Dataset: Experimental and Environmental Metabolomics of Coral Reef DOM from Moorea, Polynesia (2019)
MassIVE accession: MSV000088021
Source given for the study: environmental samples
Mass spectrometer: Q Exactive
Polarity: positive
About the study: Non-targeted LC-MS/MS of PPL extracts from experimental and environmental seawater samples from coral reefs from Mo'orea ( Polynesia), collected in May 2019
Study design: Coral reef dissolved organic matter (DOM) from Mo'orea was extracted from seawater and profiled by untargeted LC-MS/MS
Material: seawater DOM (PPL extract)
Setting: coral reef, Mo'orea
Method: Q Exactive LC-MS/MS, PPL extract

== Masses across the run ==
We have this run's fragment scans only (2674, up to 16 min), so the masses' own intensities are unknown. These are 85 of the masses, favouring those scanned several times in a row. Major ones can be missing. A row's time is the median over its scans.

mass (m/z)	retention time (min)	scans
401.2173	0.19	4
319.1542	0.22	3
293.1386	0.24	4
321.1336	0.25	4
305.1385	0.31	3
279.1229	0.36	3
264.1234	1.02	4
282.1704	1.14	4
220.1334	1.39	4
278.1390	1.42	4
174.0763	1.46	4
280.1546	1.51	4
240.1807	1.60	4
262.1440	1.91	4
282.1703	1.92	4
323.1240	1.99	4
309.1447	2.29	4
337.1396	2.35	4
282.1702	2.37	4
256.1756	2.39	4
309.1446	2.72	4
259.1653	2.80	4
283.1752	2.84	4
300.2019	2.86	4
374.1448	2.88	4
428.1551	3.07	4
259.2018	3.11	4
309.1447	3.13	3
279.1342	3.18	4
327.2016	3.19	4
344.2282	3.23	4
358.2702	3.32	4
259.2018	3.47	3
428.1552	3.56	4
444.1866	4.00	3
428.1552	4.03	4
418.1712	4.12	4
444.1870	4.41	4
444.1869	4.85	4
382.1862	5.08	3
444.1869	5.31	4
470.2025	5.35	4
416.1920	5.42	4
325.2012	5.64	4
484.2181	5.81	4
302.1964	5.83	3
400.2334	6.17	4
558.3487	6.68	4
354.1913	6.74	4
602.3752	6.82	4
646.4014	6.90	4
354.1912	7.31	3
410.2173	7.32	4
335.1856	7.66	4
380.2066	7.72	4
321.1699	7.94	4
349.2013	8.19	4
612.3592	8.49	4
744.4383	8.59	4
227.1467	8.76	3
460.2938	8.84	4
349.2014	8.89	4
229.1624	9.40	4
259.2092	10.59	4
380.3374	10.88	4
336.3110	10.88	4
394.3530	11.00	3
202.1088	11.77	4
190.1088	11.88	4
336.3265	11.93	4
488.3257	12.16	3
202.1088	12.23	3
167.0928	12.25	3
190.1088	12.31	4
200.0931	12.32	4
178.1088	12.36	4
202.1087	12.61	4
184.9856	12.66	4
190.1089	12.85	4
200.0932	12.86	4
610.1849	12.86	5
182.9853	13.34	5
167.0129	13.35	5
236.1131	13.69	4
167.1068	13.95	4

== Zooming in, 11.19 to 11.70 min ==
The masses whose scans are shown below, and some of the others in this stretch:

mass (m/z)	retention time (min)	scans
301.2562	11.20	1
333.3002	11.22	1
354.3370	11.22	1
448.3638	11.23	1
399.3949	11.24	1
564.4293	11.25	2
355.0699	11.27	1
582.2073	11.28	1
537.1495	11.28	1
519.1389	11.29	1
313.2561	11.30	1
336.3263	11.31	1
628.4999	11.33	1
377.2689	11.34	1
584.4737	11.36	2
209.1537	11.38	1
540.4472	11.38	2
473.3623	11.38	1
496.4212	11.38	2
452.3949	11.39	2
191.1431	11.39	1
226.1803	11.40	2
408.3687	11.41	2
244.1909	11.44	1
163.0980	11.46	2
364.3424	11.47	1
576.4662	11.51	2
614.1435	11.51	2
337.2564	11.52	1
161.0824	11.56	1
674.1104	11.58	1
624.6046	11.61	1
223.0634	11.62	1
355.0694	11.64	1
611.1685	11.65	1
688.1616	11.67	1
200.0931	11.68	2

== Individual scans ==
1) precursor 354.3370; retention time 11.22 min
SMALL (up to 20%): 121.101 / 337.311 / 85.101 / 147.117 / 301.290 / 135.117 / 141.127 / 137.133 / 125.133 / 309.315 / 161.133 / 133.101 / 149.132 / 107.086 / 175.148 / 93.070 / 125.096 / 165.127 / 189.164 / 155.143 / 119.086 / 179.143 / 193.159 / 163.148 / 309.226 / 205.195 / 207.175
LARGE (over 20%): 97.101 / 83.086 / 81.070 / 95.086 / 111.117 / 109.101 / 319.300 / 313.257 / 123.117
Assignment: Level 3: related to the [M+H]+ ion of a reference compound, NCCCCCCCCCCCCCCCC(=O)C1CCCCC1, with +O (+15.9949 Da). That gives C22H43NO2 ([M+H]+). The formula is firmer than the structure.
Peaks: 81.070 = C6H9+; 83.086 = C6H11+; 85.101 = C6H13+; 93.070 = C7H9+; 95.086 = C7H11+; 97.101 = C7H13+; 107.086 = C8H11+; 109.101 = C8H13+; 111.117 = C8H15+; 121.101 = C9H13+; 123.117 = C9H15+; 125.096 = C8H13O+; 125.133 = C9H17+; 135.117 = C10H15+; 141.127 = C9H17O+; 149.132 = C11H17+; 163.148 = C12H19+; 165.127 = C11H17O+; 179.143 = C12H19O+; 319.300 = C22H39O+ (H2O + NH3 lost); 337.311 = C22H41O2+ (NH3 lost)

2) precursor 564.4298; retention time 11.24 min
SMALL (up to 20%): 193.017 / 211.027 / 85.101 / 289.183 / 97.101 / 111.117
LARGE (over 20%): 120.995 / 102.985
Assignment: Composition C30H62NO6S+; not identified further.
Peaks: 85.101 = C6H13+; 97.101 = C7H13+; 102.985 = C3H3O2S+; 111.117 = C8H15+; 120.995 = C3H5O3S+; 193.017 = C6H9O5S+; 211.027 = C6H11O6S+; 289.183 = C15H29O3S+

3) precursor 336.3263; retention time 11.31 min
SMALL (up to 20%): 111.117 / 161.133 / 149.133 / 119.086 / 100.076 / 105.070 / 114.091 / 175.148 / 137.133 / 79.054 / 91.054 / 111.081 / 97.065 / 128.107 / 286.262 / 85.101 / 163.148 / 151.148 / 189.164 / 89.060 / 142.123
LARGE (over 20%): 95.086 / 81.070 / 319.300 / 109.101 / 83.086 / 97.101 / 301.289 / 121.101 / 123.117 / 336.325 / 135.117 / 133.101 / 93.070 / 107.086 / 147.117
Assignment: Likely formula C22H41NO ([M+H]+, ion C22H42NO+).
Peaks: 79.054 = C6H7+; 81.070 = C6H9+; 83.086 = C6H11+; 85.101 = C6H13+; 91.054 = C7H7+; 93.070 = C7H9+; 95.086 = C7H11+; 97.065 = C6H9O+; 97.101 = C7H13+; 100.076 = C5H10NO+; 105.070 = C8H9+; 107.086 = C8H11+; 109.101 = C8H13+; 111.081 = C7H11O+; 111.117 = C8H15+; 114.091 = C6H12NO+; 119.086 = C9H11+; 121.101 = C9H13+; 123.117 = C9H15+; 128.107 = C7H14NO+; 133.101 = C10H13+; 135.117 = C10H15+; 137.133 = C10H17+ (C12H25NO lost); 142.123 = C8H16NO+ (C14H26 lost); 147.117 = C11H15+; 149.133 = C11H17+ (C11H25NO lost); 151.148 = C11H19+ (C11H23NO lost); 161.133 = C12H17+; 163.148 = C12H19+ (C10H23NO lost); 175.148 = C13H19+; 301.289 = C22H37+ (H2O + NH3 lost); 319.300 = C22H39O+ (NH3 lost); 336.325 = C22H42NO+ precursor

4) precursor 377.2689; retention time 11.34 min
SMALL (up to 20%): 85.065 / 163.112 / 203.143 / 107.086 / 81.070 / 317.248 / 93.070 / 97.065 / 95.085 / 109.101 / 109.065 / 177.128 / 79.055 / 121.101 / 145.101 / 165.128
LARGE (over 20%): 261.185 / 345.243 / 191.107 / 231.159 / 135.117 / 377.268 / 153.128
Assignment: Composition C23H37O4+; not identified further.
Peaks: 79.055 = C6H7+; 81.070 = C6H9+; 85.065 = C5H9O+; 93.070 = C7H9+; 95.085 = C7H11+; 97.065 = C6H9O+; 107.086 = C8H11+; 109.065 = C7H9O+; 109.101 = C8H13+; 121.101 = C9H13+; 135.117 = C10H15+; 145.101 = C11H13+; 153.128 = C10H17O+; 163.112 = C11H15O+; 165.128 = C11H17O+; 177.128 = C12H17O+; 191.107 = C12H15O2+ (C11H22O2 lost); 203.143 = C14H19O+ (C9H18O3 lost); 231.159 = C12H23O4+ (C11H14 lost); 261.185 = C17H25O2+ (C6H12O2 lost); 317.248 = C21H33O2+ (C2H4O2 lost); 345.243 = C22H33O3+ (CH4O lost); 377.268 = C23H37O4+ precursor

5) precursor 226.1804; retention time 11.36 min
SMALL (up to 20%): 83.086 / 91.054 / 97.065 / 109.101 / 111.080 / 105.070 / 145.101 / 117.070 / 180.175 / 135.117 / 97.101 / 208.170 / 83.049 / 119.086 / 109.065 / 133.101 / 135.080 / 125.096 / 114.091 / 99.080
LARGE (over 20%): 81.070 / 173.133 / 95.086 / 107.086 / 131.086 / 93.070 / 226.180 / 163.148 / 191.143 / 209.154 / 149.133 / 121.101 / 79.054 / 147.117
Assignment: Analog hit: Brassylic acid | O=C(O)CCCCCCCCCCCC(=O)O | [M+H-H2O]+ | delta -0.9840 | +HN -O. Ion formula C13H24NO2+. Probably O replaced by NH (such as acid to amide); the site is not known. The link is tentative.
Peaks: 79.054 = C6H7+ (C7H17NO2 lost); 81.070 = C6H9+ (C7H15NO2 lost); 83.049 = C5H7O+ (C8H17NO lost); 83.086 = C6H11+ (C7H13NO2 lost); 91.054 = C7H7+; 93.070 = C7H9+ (C6H15NO2 lost); 95.086 = C7H11+ (C6H13NO2 lost); 97.065 = C6H9O+ (C7H15NO lost); 97.101 = C7H13+ (C6H11NO2 lost); 99.080 = C6H11O+ (C7H13NO lost); 105.070 = C8H9+; 107.086 = C8H11+ (C5H13NO2 lost); 109.101 = C8H13+ (C5H11NO2 lost); 111.080 = C7H11O+ (C6H13NO lost); 114.091 = C6H12NO+ (C7H12O lost); 117.070 = C9H9+; 119.086 = C9H11+; 121.101 = C9H13+ (C4H11NO2 lost); 125.096 = C8H13O+ (C5H11NO lost); 131.086 = C10H11+; 135.117 = C10H15+ (C3H9NO2 lost); 145.101 = C11H13+; 147.117 = C11H15+; 149.133 = C11H17+ (C2H7NO2 lost); 163.148 = C12H19+ (CH5NO2 lost); 173.133 = C13H17+ (2 H2O + NH3 lost); 180.175 = C12H22N+ (CH2O2 lost); 191.143 = C13H19O+ (H2O + NH3 lost); 208.170 = C13H22NO+ (H2O lost); 209.154 = C13H21O2+ (NH3 lost); 226.180 = C13H24NO2+ precursor

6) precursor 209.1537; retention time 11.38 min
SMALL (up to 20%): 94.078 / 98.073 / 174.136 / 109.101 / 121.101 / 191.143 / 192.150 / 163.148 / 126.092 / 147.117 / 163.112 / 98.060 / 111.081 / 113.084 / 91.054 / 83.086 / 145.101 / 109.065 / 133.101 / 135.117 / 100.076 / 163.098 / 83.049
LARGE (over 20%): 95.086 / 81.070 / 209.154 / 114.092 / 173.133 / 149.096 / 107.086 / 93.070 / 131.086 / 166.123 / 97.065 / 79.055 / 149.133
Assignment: Composition C13H21O2+; not identified further.
Peaks: 79.055 = C6H7+ (C7H14O2 lost); 81.070 = C6H9+ (C7H12O2 lost); 83.049 = C5H7O+ (C8H14O lost); 83.086 = C6H11+ (C7H10O2 lost); 91.054 = C7H7+ (C6H14O2 lost); 93.070 = C7H9+ (C6H12O2 lost); 95.086 = C7H11+ (C6H10O2 lost); 97.065 = C6H9O+ (C7H12O lost); 107.086 = C8H11+ (C5H10O2 lost); 109.065 = C7H9O+ (C6H12O lost); 109.101 = C8H13+ (C5H8O2 lost); 111.081 = C7H11O+ (C6H10O lost); 121.101 = C9H13+ (C4H8O2 lost); 131.086 = C10H11+; 133.101 = C10H13+ (C3H8O2 lost); 135.117 = C10H15+ (C3H6O2 lost); 145.101 = C11H13+; 147.117 = C11H15+ (C2H6O2 lost); 149.096 = C10H13O+ (C3H8O lost); 149.133 = C11H17+ (C2H4O2 lost); 163.112 = C11H15O+ (C2H6O lost); 163.148 = C12H19+ (CH2O2 lost); 173.133 = C13H17+ (2 H2O lost); 191.143 = C13H19O+ (H2O lost); 209.154 = C13H21O2+ precursor

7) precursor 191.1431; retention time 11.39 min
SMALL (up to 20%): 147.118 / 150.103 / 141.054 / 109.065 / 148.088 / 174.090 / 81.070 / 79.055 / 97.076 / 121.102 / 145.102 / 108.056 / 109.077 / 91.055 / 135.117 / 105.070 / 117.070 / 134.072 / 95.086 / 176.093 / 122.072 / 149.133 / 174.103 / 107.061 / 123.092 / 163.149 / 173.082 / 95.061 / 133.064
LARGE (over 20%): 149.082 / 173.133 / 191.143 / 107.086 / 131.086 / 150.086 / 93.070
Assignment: Composition C13H19O+; not identified further.
Peaks: 79.055 = C6H7+ (C7H12O lost); 81.070 = C6H9+ (C7H10O lost); 91.055 = C7H7+ (C6H12O lost); 93.070 = C7H9+ (C6H10O lost); 95.086 = C7H11+ (C6H8O lost); 105.070 = C8H9+ (C5H10O lost); 107.086 = C8H11+ (C5H8O lost); 109.065 = C7H9O+ (C6H10 lost); 117.070 = C9H9+ (C4H10O lost); 121.102 = C9H13+ (C4H6O lost); 131.086 = C10H11+ (C3H8O lost); 133.064 = C9H9O+ (C4H10 lost); 135.117 = C10H15+ (C3H4O lost); 145.102 = C11H13+ (C2H6O lost); 147.118 = C11H15+ (C2H4O lost); 148.088 = C10H12O+•; 149.133 = C11H17+ (C2H2O lost); 150.103 = C10H14O+•; 173.133 = C13H17+ (H2O lost); 191.143 = C13H19O+ precursor

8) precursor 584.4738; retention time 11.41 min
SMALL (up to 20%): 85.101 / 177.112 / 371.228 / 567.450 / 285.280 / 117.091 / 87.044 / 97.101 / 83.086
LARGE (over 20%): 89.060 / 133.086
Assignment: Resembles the [M+NH4]+ spectrum of Polidocanol (CCCCCCCCCCCCOCCOCCOCCOCCOCCOCCOCCOCCOCCO, m/z 600.4681); the precursor differs by -O. Likely C30H62O9, observed as [M+NH4]+. Reads as one oxygen fewer (a deoxy form). The link is tentative.
Peaks: 83.086 = C6H11+; 85.101 = C6H13+; 87.044 = C4H7O2+; 89.060 = C4H9O2+; 97.101 = C7H13+; 117.091 = C6H13O2+; 133.086 = C6H13O3+; 177.112 = C8H17O4+; 285.280 = C18H37O2+; 371.228 = C16H35O9+

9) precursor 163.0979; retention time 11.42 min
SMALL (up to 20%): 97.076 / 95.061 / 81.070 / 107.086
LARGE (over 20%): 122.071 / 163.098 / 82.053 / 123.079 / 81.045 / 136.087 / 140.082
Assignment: Composition C8H11N4+; not identified further.
Peaks: 81.045 = C4H5N2+ (C4H6N2 lost); 81.070 = C6H9+ (C2H2N4 lost); 95.061 = C5H7N2+ (C3H4N2 lost); 97.076 = C5H9N2+ (C3H2N2 lost); 122.071 = C6H8N3+ (C2H3N lost); 123.079 = C6H9N3+•; 136.087 = C7H10N3+ (HCN lost); 163.098 = C8H11N4+ precursor

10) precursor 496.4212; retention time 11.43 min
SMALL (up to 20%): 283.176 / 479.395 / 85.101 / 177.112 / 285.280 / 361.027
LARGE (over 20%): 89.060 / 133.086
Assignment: Likely formula C26H54O7 ([M+NH4]+, ion C26H58NO7+). Likely class: Organooxygen compounds.
Chance of each structure for C26H54O7 [M+NH4]+: 3,6,9,12,15,18-Hexaoxadotriacontan-1-ol, CCCCCCCCCCCCCCOCCOCCOCCOCCOCCOCCO: 0.57; none of these: 0.43
Peaks: 85.101 = C6H13+; 283.176 = C12H27O7+; 479.395 = C26H55O7+ (NH3 lost)

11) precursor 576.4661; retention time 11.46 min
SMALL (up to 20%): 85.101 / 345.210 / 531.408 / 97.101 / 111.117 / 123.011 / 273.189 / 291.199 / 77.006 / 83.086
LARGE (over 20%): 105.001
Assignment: Likely formula C32H62O5S ([M+NH4]+, ion C32H66NO5S+). Likely class: Carboxylic acids and derivatives.
Peaks: 77.006 = C2H5OS+; 83.086 = C6H11+; 85.101 = C6H13+; 97.101 = C7H13+; 105.001 = C3H5O2S+; 111.117 = C8H15+; 123.011 = C3H7O3S+; 273.189 = C15H29O2S+; 291.199 = C15H31O3S+; 531.408 = C30H59O5S+ (C2H7N lost)

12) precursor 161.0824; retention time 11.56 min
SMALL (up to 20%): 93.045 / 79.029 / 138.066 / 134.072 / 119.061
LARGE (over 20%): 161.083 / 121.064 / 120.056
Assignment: Composition C8H9N4+; not identified further.
Peaks: 79.029 = C4H3N2+ (C4H6N2 lost); 93.045 = C5H5N2+ (C3H4N2 lost); 119.061 = C7H7N2+ (CH2N2 lost); 120.056 = C6H6N3+ (C2H3N lost); 121.064 = C6H7N3+•; 134.072 = C7H8N3+ (HCN lost); 161.083 = C8H9N4+ precursor

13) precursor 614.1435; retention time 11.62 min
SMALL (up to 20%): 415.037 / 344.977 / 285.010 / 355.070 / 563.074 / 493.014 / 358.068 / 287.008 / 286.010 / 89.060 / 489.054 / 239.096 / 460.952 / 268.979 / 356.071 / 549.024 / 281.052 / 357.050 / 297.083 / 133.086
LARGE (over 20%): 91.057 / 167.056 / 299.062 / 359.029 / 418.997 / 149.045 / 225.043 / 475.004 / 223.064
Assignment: Reads as siloxane background ion.

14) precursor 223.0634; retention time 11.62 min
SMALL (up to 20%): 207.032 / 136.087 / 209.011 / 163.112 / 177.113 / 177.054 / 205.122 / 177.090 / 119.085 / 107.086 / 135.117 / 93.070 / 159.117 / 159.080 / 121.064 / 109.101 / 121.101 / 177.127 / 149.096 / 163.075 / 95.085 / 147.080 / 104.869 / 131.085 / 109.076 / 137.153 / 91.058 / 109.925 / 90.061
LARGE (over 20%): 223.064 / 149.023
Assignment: Small ions: 136.087 C7H10N3+, 119.085 C9H11+, 109.076 C6H9N2+, 107.086 C8H11+, 93.070 C7H9+. No formula scored well. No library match.

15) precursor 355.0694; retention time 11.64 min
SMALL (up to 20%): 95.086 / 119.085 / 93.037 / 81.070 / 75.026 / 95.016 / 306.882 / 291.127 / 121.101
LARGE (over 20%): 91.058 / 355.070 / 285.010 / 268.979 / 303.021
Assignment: Reads as siloxane background ion.

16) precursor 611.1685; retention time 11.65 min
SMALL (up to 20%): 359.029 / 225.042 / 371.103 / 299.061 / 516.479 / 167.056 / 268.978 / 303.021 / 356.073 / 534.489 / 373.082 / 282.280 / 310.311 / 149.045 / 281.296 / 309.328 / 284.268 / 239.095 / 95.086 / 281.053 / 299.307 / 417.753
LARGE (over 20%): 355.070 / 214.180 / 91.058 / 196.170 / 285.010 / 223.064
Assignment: Reads as siloxane background ion. This scan alone may not settle the call.

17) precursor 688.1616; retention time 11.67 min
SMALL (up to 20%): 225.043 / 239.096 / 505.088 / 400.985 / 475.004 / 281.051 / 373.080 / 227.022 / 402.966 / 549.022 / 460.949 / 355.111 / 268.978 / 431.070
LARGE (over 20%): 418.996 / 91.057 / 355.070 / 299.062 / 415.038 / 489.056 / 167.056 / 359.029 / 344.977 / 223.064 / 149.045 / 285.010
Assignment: Reads as siloxane background ion.

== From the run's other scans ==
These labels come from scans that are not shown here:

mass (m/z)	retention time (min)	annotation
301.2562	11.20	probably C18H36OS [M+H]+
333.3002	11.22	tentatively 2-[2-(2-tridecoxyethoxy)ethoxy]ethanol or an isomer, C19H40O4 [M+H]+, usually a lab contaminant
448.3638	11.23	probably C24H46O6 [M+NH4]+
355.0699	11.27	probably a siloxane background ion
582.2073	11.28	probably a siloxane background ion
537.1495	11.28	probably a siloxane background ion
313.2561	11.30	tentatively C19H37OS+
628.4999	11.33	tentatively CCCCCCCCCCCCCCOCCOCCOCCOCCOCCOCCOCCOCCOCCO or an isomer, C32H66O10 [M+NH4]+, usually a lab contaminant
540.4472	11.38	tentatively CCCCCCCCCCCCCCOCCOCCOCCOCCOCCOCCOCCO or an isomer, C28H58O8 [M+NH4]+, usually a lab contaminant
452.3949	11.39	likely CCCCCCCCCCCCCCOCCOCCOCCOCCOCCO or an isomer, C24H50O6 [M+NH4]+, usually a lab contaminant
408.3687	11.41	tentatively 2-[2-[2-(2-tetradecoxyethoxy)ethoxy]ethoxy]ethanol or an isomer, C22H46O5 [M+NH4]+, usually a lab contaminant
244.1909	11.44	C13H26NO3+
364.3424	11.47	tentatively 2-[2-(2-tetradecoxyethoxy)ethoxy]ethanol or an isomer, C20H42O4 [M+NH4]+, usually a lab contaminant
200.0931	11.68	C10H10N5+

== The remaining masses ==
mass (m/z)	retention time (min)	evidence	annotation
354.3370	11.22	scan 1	probably C22H43NO2 [M+H]+
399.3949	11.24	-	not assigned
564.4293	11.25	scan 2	C30H62NO6S+
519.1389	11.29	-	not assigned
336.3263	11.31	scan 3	probably C22H41NO [M+H]+
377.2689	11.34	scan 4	C23H37O4+
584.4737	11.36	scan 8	probably C30H62O9 [M+NH4]+, in a PEG-type series, so probably a contaminant
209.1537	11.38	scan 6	C13H21O2+
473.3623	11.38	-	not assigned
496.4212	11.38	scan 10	probably C26H54O7 [M+NH4]+, in a PEG-type series, so probably a contaminant
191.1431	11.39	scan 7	C13H19O+
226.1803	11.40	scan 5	C13H24NO2+
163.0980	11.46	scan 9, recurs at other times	C8H11N4+ (perhaps background, or a peak's tail)
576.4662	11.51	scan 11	probably C32H62O5S [M+NH4]+
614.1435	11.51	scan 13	probably a siloxane background ion
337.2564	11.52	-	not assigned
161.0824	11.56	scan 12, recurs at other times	C8H9N4+ (perhaps background, or a peak's tail)
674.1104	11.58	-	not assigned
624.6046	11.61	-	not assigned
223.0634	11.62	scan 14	not assigned
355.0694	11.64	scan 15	probably a siloxane background ion
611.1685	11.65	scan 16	probably a siloxane background ion
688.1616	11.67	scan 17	probably a siloxane background ion